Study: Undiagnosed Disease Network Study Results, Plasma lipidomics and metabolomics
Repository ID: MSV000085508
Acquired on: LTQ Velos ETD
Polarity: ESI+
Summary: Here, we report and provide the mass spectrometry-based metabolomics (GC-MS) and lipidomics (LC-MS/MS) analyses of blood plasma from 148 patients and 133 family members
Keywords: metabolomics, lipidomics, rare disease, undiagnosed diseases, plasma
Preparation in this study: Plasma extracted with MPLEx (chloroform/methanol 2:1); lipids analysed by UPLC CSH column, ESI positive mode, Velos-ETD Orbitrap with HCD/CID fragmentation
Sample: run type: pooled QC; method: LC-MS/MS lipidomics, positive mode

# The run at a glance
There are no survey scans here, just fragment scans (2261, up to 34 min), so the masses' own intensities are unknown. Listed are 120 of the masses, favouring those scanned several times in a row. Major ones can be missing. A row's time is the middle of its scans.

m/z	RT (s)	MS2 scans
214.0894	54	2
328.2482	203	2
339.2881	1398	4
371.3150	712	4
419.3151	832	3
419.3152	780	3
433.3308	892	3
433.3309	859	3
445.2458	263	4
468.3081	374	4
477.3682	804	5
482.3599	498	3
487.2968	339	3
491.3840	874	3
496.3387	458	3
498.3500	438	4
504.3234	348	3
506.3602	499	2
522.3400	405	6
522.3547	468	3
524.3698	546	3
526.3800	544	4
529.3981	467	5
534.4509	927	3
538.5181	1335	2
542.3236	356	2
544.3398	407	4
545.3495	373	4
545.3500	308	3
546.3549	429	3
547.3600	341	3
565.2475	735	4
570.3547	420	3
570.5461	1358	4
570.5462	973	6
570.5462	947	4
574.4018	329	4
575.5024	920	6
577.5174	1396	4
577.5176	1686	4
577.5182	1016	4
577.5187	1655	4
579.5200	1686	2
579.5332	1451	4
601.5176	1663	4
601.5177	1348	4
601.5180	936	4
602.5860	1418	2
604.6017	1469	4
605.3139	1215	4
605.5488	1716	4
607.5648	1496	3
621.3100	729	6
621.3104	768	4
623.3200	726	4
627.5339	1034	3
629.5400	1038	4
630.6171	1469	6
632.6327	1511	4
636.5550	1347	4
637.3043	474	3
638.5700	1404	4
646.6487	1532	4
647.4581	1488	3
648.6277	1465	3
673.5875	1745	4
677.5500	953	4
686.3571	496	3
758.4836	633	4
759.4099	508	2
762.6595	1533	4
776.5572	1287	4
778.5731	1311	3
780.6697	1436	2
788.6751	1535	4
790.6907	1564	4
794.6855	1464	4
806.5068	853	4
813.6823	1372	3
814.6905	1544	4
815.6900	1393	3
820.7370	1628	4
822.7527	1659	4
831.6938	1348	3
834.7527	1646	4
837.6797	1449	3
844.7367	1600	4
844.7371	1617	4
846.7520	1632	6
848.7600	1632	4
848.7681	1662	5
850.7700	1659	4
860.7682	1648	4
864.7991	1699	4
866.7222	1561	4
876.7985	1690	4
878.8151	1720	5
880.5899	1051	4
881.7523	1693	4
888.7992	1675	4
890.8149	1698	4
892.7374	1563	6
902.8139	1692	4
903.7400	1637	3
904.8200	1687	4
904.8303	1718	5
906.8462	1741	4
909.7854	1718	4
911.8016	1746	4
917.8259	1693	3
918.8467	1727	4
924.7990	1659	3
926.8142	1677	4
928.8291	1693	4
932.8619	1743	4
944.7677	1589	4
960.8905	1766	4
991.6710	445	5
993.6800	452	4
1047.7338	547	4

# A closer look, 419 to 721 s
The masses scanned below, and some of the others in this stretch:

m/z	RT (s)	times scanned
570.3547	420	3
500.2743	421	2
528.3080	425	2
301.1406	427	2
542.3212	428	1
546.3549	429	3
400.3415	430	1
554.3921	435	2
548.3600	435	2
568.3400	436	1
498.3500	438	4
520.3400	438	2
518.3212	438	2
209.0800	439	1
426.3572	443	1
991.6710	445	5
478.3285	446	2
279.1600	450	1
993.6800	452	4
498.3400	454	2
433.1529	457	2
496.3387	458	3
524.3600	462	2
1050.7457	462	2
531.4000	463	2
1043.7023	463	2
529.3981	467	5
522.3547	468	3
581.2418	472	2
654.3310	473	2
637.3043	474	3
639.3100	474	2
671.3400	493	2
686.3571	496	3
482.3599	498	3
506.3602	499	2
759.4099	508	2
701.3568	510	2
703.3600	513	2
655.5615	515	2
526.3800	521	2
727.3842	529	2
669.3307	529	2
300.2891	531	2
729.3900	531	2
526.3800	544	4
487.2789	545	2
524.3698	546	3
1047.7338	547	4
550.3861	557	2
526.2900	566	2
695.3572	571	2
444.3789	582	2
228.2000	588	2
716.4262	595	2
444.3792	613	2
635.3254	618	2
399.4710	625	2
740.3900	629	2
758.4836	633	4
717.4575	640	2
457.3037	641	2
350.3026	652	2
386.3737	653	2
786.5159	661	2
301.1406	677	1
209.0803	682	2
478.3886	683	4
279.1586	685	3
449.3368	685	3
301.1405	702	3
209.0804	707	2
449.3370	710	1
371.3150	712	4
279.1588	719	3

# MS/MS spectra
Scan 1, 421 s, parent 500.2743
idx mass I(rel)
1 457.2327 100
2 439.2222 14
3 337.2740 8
Tentatively the lipid LPE 18:2 (C23H44NO7P, [M+Na]+).
Annotated peaks: m/z 337.2740 C21H37O3+; m/z 439.2222 C21H37NaO6P+ loss of C2H7NO; m/z 457.2327 C21H39NaO7P+ loss of C2H5N

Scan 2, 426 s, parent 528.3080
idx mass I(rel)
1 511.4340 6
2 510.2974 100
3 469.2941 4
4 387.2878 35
Level 3: LPE 22:5 | C27H46NO7P | [M+H]+.
Annotated peaks: m/z 387.2878 C25H39O3+; m/z 510.2974 C27H45NO6P+ loss of H2O

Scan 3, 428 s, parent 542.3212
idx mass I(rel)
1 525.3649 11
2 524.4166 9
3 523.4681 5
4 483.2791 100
Composition C26H50NNaO7P+; not identified further. This scan alone may not settle the call. Some main peaks are unassigned, so the spectrum may be mixed.

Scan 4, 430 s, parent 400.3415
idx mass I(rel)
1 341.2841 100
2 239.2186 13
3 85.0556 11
Composition C23H46NO4+; not identified further. This scan alone may not settle the call. Some main peaks are unassigned, so the spectrum may be mixed.

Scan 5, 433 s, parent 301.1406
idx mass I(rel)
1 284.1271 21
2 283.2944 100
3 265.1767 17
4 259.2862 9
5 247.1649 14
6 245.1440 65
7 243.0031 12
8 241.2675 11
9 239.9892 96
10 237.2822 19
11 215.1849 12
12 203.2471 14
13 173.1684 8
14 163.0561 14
Composition C16H22NaO4+; not identified further. Another ion of the same compound would help confirm this.

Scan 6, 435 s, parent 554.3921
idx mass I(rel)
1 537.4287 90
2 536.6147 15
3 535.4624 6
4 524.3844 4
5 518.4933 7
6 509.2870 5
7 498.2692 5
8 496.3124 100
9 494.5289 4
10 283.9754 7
Tentative composition C26H57N3O7P+. This scan alone may not settle the call.

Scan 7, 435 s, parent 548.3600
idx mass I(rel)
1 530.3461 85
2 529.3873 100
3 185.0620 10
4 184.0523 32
Tentative composition C28H53NO7P+. What was isolated is the M+2 isotope of that ion.

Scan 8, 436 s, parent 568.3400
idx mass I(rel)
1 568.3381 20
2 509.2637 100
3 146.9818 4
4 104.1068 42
Ion C28H52NNaO7P+, likely [M+Na]+ of C28H52NO7P; structure open. Likely class: Glycerophospholipids.
Annotated peaks: m/z 104.1068 C5H14NO+; m/z 146.9818 C2H5NaO4P+; m/z 509.2637 C25H43NaO7P+ loss of C3H9N; m/z 568.3381 C28H52NNaO7P+ precursor

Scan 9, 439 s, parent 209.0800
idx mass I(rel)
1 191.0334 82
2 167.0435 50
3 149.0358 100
Tentative composition C11H13O4+. This scan alone may not settle the call. Some main peaks are unassigned, so the spectrum may be mixed.

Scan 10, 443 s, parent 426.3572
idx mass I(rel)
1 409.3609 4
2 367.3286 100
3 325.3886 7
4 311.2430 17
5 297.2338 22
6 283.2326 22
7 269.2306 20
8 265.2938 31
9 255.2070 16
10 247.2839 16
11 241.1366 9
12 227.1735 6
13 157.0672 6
Tentative composition C25H48NO4+. This scan alone may not settle the call. Some main peaks are unassigned, so the spectrum may be mixed.

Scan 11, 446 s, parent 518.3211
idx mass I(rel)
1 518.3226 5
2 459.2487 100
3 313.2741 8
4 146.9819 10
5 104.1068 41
Probably LPC 16:0, C24H50NO7P, as [M+Na]+.
Annotated peaks: m/z 104.1068 C5H14NO+; m/z 146.9819 C2H5NaO4P+; m/z 313.2741 C19H37O3+; m/z 459.2487 C21H41NaO7P+ loss of C3H9N; m/z 518.3226 C24H50NNaO7P+ precursor

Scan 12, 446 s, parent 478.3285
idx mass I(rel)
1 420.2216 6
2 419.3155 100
Tentatively the lipid LPC O-16:2 (C24H48NO6P, [M+H]+). This scan alone may not settle the call.

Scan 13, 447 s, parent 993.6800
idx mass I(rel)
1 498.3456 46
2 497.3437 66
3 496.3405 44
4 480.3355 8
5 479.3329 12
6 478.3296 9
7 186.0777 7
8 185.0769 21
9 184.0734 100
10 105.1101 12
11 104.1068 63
Tentative composition C48H101N2O14P2+. What was isolated is the M+2 isotope of that ion.

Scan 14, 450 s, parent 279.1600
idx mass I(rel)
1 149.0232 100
Tentative composition C16H23O4+. This scan alone may not settle the call.
Annotated peaks: m/z 149.0232 C8H5O3+
Ranked candidates for C16H22O4 [M+H]+: Octyl hydrogen phthalate, CCCCCCCCOC(=O)c1ccccc1C(=O)O: 0.20; Diisobutyl phthalate, CC(C)COC(=O)c1ccccc1C(=O)OCC(C)C: 0.05; Dibutyl phthalate, CCCCOC(=O)c1ccccc1C(=O)OCCCC: 0.04; something else: 0.71

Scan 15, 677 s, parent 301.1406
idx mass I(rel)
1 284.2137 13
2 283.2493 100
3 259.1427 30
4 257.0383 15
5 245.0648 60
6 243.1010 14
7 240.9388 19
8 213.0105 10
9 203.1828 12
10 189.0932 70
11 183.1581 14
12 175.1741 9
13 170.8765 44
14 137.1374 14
Composition C16H22NaO4+; not identified further. Another ion of the same compound would help confirm this.

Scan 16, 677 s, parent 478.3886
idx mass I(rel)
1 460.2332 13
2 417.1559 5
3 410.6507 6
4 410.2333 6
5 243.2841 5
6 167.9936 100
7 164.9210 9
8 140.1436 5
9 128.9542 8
Tentative composition C29H52NO4+. This scan alone may not settle the call. Some main peaks are unassigned, so the spectrum may be mixed.

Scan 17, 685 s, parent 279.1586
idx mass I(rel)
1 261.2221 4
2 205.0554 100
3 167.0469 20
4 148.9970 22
Composition C16H23O4+; not identified further. This scan alone may not settle the call. Some main peaks are unassigned, so the spectrum may be mixed.

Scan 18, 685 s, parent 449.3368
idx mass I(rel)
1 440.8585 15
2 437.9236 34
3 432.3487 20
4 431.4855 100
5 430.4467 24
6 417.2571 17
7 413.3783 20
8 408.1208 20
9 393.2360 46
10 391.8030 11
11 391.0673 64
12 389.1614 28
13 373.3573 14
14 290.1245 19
Composition C26H45N2O4+; not identified further. This scan alone may not settle the call. Some main peaks are unassigned, so the spectrum may be mixed.

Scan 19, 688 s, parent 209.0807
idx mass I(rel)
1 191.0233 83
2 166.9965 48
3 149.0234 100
Ion C11H13O4+, likely [M+H]+ of C11H12O4; structure open. Some main peaks are unassigned, so the spectrum may be mixed.

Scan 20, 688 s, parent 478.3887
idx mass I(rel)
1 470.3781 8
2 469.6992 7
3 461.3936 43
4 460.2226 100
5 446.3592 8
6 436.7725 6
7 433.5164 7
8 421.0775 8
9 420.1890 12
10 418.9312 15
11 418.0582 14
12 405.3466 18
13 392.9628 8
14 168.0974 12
Tentative composition C29H52NO4+. Some main peaks are unassigned, so the spectrum may be mixed.

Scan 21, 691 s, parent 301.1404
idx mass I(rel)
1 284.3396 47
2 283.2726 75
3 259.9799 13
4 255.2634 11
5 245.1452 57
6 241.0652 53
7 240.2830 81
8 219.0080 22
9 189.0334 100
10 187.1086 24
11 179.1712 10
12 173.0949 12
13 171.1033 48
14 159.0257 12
Tentative composition C16H22NaO4+. This scan alone may not settle the call.

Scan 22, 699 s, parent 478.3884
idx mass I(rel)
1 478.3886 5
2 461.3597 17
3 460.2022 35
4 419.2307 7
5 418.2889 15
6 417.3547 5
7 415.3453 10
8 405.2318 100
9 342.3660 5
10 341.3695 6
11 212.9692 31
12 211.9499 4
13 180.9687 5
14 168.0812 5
Tentative composition C29H52NO4+. This scan alone may not settle the call. Some main peaks are unassigned, so the spectrum may be mixed.

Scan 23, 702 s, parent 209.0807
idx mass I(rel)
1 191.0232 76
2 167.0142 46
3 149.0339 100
Tentative composition C11H13O4+. This scan alone may not settle the call. Some main peaks are unassigned, so the spectrum may be mixed.

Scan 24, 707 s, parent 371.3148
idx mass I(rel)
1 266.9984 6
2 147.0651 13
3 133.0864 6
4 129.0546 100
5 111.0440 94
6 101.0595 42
Likely Di(2-ethylhexyl) adipate, CCCCC(CC)COC(=O)CCCCC(=O)OCC(CC)CCCC (C22H42O4, [M+H]+). Likely class: Fatty Acyls.
Annotated peaks: m/z 101.0595 C5H9O2+; m/z 111.0440 C6H7O2+; m/z 129.0546 C6H9O3+; m/z 147.0651 C6H11O4+
Ranked candidates for C22H42O4 [M+H]+: Di(2-ethylhexyl) adipate, CCCCC(CC)COC(=O)CCCCC(=O)OCC(CC)CCCC: 0.75; Dioctyl adipate, CCCCCCCCOC(=O)CCCCC(=O)OCCCCCCCC: 0.07; something else: 0.18

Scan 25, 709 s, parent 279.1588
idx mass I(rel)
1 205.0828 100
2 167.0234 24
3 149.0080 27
Tentative composition C16H23O4+. Some main peaks are unassigned, so the spectrum may be mixed.

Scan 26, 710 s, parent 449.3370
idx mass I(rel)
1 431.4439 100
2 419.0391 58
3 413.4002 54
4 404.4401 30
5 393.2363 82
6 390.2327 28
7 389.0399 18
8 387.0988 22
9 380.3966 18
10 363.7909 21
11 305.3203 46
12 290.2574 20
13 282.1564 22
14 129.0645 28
Composition C26H45N2O4+; not identified further. This scan alone may not settle the call. Some main peaks are unassigned, so the spectrum may be mixed.

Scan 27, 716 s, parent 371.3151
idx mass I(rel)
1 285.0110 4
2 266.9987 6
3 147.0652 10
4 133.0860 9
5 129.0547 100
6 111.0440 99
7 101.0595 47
Tentatively Di(2-ethylhexyl) adipate, CCCCC(CC)COC(=O)CCCCC(=O)OCC(CC)CCCC (C22H42O4, [M+H]+). Likely class: Fatty Acyls.
Annotated peaks: m/z 101.0595 C5H9O2+; m/z 111.0440 C6H7O2+; m/z 129.0547 C6H9O3+; m/z 147.0652 C6H11O4+
Ranked candidates for C22H42O4 [M+H]+: Di(2-ethylhexyl) adipate, CCCCC(CC)COC(=O)CCCCC(=O)OCC(CC)CCCC: 0.66; Dioctyl adipate, CCCCCCCCOC(=O)CCCCC(=O)OCCCCCCCC: 0.11; something else: 0.23

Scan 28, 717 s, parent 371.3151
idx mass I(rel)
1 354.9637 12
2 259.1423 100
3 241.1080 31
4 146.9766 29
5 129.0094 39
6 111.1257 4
Composition C22H43O4+; not identified further. This scan alone may not settle the call. Some main peaks are unassigned, so the spectrum may be mixed.

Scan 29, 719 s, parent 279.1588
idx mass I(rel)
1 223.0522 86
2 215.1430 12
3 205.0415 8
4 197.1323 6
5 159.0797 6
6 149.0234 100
[M+H]+ of C16H22O4; a weak lead is Dibutyl phthalate, CCCCOC(=O)c1ccccc1C(=O)OCCCC or something close to it. Likely class: Benzene and substituted derivatives.
Annotated peaks: m/z 149.0234 C8H5O3+; m/z 159.0797 C11H11O+; m/z 197.1323 C15H17+; m/z 215.1430 C15H19O+ loss of CH2O2 + H2O

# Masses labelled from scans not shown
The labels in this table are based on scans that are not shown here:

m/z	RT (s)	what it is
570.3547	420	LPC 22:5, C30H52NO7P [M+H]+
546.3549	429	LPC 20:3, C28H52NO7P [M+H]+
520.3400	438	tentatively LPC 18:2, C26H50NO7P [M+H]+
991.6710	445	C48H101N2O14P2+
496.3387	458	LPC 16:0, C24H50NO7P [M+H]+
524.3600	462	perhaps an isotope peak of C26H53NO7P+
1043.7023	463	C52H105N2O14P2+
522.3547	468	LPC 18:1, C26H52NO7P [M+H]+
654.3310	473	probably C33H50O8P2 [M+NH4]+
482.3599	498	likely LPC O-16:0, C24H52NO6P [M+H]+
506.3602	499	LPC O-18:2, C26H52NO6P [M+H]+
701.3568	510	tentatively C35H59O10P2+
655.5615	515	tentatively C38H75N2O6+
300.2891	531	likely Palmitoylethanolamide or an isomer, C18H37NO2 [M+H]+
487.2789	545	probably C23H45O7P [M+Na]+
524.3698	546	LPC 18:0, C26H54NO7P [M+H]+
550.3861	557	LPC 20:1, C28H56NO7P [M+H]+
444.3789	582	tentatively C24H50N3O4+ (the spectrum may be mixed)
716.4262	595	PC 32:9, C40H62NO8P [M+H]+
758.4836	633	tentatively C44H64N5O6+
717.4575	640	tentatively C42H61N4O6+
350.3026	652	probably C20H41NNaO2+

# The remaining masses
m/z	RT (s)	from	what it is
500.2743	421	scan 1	tentatively LPE 18:2, C23H44NO7P [M+Na]+
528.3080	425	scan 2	LPE 22:5, C27H46NO7P [M+H]+
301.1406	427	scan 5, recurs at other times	probably C16H22NaO4+ (perhaps background, or a peak's tail)
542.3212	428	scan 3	probably C26H50NNaO7P+ (the spectrum may be mixed)
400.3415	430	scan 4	probably C23H46NO4+ (the spectrum may be mixed)
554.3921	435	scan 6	tentatively C26H57N3O7P+
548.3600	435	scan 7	perhaps an isotope peak of C28H53NO7P+
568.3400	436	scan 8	probably C28H52NO7P [M+Na]+
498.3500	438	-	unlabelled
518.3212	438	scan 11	likely LPC 16:0, C24H50NO7P [M+Na]+
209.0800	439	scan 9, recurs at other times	tentatively C11H13O4+ (the spectrum may be mixed) (perhaps background, or a peak's tail)
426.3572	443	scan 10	tentatively C25H48NO4+ (the spectrum may be mixed)
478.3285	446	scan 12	tentatively LPC O-16:2, C24H48NO6P [M+H]+
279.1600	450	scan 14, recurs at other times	tentatively C16H23O4+ (perhaps background, or a peak's tail)
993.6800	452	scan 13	perhaps an isotope peak of C48H101N2O14P2+
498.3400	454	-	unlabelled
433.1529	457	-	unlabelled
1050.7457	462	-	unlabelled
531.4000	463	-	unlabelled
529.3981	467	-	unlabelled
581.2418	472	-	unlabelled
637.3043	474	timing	probably [M+H]+ of the molecule that gives 654.3310 (C33H50O8P2)
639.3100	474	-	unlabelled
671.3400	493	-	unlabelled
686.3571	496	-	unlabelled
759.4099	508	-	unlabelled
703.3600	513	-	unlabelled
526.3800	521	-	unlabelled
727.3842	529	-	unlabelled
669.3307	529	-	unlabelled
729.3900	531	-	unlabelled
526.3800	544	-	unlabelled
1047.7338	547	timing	probably [2M+H]+ of the molecule that gives 524.3698 (LPC 18:0)
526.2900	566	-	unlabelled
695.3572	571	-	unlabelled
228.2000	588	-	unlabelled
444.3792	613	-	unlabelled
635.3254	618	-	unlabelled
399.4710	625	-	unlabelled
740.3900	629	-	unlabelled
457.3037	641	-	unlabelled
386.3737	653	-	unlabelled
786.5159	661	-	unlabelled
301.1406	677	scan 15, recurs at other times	probably C16H22NaO4+ (perhaps background, or a peak's tail)
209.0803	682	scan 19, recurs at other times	probably C11H12O4 [M+H]+ (the spectrum may be mixed) (perhaps background, or a peak's tail)
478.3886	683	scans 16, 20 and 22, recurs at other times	tentatively C29H52NO4+ (the spectrum may be mixed) (perhaps background, or a peak's tail)
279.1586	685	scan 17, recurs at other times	probably C16H23O4+ (the spectrum may be mixed) (perhaps background, or a peak's tail)
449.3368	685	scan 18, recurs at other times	probably C26H45N2O4+ (the spectrum may be mixed) (perhaps background, or a peak's tail)
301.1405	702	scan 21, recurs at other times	tentatively C16H22NaO4+ (perhaps background, or a peak's tail)
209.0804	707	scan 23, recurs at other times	tentatively C11H13O4+ (the spectrum may be mixed) (perhaps background, or a peak's tail)
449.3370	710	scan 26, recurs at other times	probably C26H45N2O4+ (the spectrum may be mixed) (perhaps background, or a peak's tail)
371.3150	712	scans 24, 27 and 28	likely Di(2-ethylhexyl) adipate, C22H42O4 [M+H]+, usually a lab contaminant
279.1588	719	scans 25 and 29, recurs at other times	tentatively Dibutyl phthalate or an isomer, C16H22O4 [M+H]+, usually a lab contaminant (perhaps background, or a peak's tail)

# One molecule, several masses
- At 473 s, 2 masses probably come from one molecule, C33H50O8P2: 654.3310 [M+NH4]+ and 637.3043 [M+H]+.
- At 546 s, 2 masses probably come from one molecule, LPC 18:0 (C26H54NO7P): 524.3698 [M+H]+ and 1047.7338 [2M+H]+.